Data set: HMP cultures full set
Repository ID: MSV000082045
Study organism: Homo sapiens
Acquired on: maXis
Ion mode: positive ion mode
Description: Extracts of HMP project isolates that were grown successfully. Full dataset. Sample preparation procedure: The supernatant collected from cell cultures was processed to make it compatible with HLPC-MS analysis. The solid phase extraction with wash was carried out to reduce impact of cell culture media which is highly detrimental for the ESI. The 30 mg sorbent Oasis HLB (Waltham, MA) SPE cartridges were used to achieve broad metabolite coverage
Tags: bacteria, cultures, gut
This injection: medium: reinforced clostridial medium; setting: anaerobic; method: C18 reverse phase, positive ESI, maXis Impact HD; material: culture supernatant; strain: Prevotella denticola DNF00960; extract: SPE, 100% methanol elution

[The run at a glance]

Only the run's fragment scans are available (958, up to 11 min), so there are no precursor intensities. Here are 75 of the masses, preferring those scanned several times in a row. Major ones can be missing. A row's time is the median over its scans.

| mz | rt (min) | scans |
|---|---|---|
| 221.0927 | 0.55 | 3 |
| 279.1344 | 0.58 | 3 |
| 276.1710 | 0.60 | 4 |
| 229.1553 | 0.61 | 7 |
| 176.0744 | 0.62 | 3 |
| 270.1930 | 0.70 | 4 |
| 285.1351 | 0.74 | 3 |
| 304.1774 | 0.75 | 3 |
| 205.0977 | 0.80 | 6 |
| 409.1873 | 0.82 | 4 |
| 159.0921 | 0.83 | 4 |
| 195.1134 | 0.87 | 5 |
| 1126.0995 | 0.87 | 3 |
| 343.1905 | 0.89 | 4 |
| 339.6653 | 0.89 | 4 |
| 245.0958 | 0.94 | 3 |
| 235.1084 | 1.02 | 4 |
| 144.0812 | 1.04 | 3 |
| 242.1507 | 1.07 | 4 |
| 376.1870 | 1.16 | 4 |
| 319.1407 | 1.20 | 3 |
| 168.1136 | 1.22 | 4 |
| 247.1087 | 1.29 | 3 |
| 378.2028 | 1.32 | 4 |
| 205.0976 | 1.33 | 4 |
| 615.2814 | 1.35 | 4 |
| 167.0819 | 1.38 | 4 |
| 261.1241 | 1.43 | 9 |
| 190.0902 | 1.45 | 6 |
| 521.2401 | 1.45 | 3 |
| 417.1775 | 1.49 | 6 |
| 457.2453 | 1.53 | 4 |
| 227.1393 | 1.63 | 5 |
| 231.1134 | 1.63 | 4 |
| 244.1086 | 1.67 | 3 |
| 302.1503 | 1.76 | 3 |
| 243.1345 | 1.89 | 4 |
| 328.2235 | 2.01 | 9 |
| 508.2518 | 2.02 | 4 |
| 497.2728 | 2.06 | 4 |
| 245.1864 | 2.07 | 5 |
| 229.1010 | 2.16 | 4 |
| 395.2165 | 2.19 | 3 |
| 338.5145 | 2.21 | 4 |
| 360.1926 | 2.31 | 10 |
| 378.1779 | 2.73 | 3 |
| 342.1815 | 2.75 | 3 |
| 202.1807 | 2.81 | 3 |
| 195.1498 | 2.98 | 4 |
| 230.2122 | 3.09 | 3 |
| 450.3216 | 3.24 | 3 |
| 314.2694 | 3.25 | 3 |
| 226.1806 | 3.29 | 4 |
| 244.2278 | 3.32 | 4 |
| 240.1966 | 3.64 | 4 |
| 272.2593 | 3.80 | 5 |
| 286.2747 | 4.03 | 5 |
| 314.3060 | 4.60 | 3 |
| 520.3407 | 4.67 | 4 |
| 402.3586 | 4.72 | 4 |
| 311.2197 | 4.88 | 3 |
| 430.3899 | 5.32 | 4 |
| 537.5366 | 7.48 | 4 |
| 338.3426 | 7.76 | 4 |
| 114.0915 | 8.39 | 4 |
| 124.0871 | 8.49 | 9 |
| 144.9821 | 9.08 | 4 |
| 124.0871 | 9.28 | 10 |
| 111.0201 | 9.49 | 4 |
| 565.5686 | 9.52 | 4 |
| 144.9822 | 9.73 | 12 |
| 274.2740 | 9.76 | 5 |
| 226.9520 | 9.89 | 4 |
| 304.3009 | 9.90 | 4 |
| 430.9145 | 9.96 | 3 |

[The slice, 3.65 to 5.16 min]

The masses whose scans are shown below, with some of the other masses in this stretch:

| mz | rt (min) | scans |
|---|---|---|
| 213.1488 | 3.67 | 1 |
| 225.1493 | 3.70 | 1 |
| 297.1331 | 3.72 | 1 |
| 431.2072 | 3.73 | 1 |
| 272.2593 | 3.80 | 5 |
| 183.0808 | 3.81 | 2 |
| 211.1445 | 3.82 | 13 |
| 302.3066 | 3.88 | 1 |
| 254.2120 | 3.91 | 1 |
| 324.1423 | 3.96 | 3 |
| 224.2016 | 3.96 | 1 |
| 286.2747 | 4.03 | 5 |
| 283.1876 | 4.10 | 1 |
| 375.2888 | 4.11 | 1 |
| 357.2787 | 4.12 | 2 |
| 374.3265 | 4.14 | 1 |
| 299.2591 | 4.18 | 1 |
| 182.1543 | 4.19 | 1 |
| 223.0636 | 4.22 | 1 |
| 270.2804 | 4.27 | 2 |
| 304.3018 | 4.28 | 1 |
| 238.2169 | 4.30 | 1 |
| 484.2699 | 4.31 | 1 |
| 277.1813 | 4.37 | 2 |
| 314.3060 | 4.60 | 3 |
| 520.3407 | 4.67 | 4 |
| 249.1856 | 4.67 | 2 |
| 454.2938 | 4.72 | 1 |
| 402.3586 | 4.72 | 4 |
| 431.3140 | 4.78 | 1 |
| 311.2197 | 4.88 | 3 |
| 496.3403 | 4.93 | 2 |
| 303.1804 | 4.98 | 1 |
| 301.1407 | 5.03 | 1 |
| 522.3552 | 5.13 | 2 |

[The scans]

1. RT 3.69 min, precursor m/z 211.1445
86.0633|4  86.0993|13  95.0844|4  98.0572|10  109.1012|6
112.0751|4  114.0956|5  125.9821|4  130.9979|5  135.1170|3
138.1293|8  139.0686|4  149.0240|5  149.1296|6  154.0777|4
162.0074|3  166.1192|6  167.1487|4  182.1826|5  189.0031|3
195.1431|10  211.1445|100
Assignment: Ion formula C11H19N2O2+; adduct and structure open. This scan alone may not settle the call.

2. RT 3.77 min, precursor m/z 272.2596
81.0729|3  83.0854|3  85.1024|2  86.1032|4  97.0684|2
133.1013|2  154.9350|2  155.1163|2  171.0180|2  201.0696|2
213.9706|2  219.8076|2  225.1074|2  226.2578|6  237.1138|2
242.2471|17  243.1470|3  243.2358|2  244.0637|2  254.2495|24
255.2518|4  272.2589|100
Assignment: Ion C16H34NO2+, likely [M+H]+ of C16H33NO2; structure open.
Fragment ions:
- 272.2589: precursor
- 254.2495: C16H32NO+ (loss of H2O)
- 242.2471: C15H32NO+ (loss of CH2O)
- 133.1013: C10H13+
- 85.1024: C6H13+ (loss of C10H21NO2)
- 83.0854: C6H11+ (loss of C10H23NO2)

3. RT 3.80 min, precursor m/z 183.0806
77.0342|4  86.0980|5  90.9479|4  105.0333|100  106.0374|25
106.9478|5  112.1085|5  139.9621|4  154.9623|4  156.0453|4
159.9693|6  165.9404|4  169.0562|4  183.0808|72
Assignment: [M+H]+ of C13H10O, probably Benzophenone, O=C(c1ccccc1)c1ccccc1. This scan alone may not settle the call.
Possible structures for C13H10O [M+H]+ (probability):
- 0.86 Benzophenone, O=C(c1ccccc1)c1ccccc1
- 0.14 not listed
Fragment ions:
- 183.0808: precursor
- 105.0333: C7H5O+ benzoyl

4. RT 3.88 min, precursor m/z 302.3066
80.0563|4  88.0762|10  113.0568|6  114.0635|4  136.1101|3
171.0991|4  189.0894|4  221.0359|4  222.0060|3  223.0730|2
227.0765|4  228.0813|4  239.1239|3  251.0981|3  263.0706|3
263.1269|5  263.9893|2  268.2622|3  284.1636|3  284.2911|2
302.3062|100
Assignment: Tentative composition C18H40NO2+. This scan alone may not settle the call.

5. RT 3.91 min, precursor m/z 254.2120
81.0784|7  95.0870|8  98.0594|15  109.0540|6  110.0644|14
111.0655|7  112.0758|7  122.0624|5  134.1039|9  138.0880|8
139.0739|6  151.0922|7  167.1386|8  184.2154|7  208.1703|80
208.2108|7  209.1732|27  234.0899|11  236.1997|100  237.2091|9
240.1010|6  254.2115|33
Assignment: Ion formula C15H28NO2+; adduct and structure open.
Fragment ions:
- 254.2115: precursor
- 236.1997: C15H26NO+ (loss of H2O)
- 208.1703: C13H22NO+ (loss of C2H6O)
- 112.0758: C6H10NO+ (loss of C9H18O)
- 98.0594: C5H8NO+ (loss of C10H20O)
- 95.0870: C7H11+ (loss of C8H17NO2)

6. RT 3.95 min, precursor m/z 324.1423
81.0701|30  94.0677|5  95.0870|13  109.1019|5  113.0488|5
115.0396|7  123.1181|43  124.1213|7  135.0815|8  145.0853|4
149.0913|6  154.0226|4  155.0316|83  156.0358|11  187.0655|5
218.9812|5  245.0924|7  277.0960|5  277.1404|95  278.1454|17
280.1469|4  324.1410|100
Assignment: Ion C14H23NNaO6+, likely [M+Na]+ of C14H23NO6; structure open. Class: Fatty Acyls.
Fragment ions:
- 324.1410: precursor
- 155.0316: C5H8NaO4+ (loss of C9H15NO2)
- 145.0853: C7H13O3+ (loss of C7H10NNaO3)
- 135.0815: C9H11O+ (loss of C5H12NNaO5)
- 123.1181: C9H15+
- 115.0396: C5H7O3+
- 109.1019: C8H13+
- 95.0870: C7H11+
- 81.0701: C6H9+

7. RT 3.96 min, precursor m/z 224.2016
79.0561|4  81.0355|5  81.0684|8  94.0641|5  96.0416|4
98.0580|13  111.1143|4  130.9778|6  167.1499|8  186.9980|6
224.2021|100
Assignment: Tentative composition C14H26NO+.

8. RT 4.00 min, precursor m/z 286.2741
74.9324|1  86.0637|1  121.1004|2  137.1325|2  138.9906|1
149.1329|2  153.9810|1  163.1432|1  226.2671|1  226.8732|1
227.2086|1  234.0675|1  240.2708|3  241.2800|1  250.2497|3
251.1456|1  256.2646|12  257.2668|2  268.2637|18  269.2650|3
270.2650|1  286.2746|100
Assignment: Ion C17H36NO2+, likely [M+H]+ of C17H35NO2; structure open.
Fragment ions:
- 286.2746: precursor
- 268.2637: C17H34NO+ (loss of H2O)
- 256.2646: C16H34NO+ (loss of CH2O)
- 240.2708: C16H34N+ (loss of CH2O2)
- 149.1329: C11H17+
- 137.1325: C10H17+
- 121.1004: C9H13+

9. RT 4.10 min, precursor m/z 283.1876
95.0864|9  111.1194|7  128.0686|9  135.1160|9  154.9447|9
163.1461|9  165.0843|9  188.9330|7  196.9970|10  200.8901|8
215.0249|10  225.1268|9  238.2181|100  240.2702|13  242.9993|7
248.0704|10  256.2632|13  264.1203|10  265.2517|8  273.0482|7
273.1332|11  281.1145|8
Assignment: Tentative composition C14H28NaO4+. Another ion of the same compound would help confirm this. Much of the strong signal is not assigned to this ion.

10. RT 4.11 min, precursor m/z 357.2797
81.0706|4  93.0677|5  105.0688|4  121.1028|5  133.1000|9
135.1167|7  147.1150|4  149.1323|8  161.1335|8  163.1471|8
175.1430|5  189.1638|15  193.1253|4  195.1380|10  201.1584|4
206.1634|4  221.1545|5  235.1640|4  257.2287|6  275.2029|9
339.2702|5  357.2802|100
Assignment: Ion formula C24H37O2+; adduct and structure open.

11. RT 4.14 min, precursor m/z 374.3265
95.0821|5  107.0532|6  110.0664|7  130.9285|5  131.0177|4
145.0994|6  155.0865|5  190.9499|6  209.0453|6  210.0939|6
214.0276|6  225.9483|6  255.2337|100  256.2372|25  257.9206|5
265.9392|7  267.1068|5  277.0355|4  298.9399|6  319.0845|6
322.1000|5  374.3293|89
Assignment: Tentative composition C21H44NO4+.
Fragment ions:
- 374.3293: precursor
- 255.2337: C16H31O2+ (loss of C5H13NO2)

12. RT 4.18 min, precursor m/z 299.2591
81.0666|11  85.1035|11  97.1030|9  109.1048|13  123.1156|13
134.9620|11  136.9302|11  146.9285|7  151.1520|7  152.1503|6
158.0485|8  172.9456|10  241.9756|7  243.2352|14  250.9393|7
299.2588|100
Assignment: Ion formula C18H35O3+; adduct and structure open. This scan alone may not settle the call.

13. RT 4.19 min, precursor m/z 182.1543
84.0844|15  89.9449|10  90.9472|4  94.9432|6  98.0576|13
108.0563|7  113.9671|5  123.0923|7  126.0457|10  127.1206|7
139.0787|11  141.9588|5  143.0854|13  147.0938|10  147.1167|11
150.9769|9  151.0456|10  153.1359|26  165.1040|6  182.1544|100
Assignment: Tentative composition C11H20NO+.

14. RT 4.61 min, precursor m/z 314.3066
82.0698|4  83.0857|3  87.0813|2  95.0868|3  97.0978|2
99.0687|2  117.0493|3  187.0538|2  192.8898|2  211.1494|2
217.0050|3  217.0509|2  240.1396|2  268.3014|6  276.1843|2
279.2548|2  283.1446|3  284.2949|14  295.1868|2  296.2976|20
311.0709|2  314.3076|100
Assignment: Ion formula C19H40NO2+; adduct and structure open.
Fragment ions:
- 314.3076: precursor
- 296.2976: C19H38NO+ (loss of H2O)
- 284.2949: C18H38NO+ (loss of CH2O)
- 268.3014: C18H38N+ (loss of CH2O2)
- 95.0868: C7H11+
- 87.0813: C5H11O+
- 83.0857: C6H11+

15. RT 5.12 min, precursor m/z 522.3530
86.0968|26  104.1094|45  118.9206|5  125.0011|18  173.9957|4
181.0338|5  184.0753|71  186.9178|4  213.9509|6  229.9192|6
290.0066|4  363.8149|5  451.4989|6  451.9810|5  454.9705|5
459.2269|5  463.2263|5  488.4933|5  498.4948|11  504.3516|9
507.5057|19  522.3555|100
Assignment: Ion formula C26H53NO7P+; adduct and structure open. Class: Glycerophospholipids.
Fragment ions:
- 522.3555: precursor
- 184.0753: C12H10NO+
- 173.9957: C5H5NO4P+
- 125.0011: C2H6O4P+
- 86.0968: C5H12N+

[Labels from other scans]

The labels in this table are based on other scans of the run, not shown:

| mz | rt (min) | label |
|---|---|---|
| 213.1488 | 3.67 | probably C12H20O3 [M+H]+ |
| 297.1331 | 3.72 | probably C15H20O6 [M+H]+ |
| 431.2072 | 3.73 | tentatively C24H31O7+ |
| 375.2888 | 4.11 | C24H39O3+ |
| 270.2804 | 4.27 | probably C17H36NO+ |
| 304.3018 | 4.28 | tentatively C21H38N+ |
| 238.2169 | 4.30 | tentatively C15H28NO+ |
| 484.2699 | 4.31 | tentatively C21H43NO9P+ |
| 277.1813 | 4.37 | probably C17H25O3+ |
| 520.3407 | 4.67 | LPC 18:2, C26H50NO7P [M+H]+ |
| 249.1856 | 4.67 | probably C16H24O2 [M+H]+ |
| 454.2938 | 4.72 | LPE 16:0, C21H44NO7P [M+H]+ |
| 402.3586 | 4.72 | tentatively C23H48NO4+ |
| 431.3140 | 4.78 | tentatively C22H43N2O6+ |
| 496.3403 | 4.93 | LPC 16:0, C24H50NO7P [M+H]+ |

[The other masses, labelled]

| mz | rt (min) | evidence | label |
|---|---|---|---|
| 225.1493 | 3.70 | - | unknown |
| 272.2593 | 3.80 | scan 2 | probably C16H33NO2 [M+H]+ |
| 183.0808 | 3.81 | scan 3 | likely Benzophenone, C13H10O [M+H]+, usually a lab contaminant |
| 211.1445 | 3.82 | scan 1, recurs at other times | probably C11H19N2O2+ (perhaps background, or a peak's tail) |
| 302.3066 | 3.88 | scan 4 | tentatively C18H40NO2+ |
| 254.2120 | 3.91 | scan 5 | C15H28NO2+ |
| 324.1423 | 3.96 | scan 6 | probably C14H23NO6 [M+Na]+ |
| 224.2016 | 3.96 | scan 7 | tentatively C14H26NO+ |
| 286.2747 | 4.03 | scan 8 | probably C17H35NO2 [M+H]+ |
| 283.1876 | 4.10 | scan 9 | tentatively C14H28NaO4+ (the spectrum may be mixed) |
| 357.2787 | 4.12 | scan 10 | probably C24H37O2+ |
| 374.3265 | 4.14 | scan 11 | tentatively C21H44NO4+ |
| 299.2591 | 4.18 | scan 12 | probably C18H35O3+ |
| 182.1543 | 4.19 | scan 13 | tentatively C11H20NO+ |
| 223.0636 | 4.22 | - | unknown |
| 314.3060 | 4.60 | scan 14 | C19H40NO2+ |
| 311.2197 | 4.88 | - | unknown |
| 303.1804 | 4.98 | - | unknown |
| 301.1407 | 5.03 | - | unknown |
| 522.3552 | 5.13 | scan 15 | C26H53NO7P+ |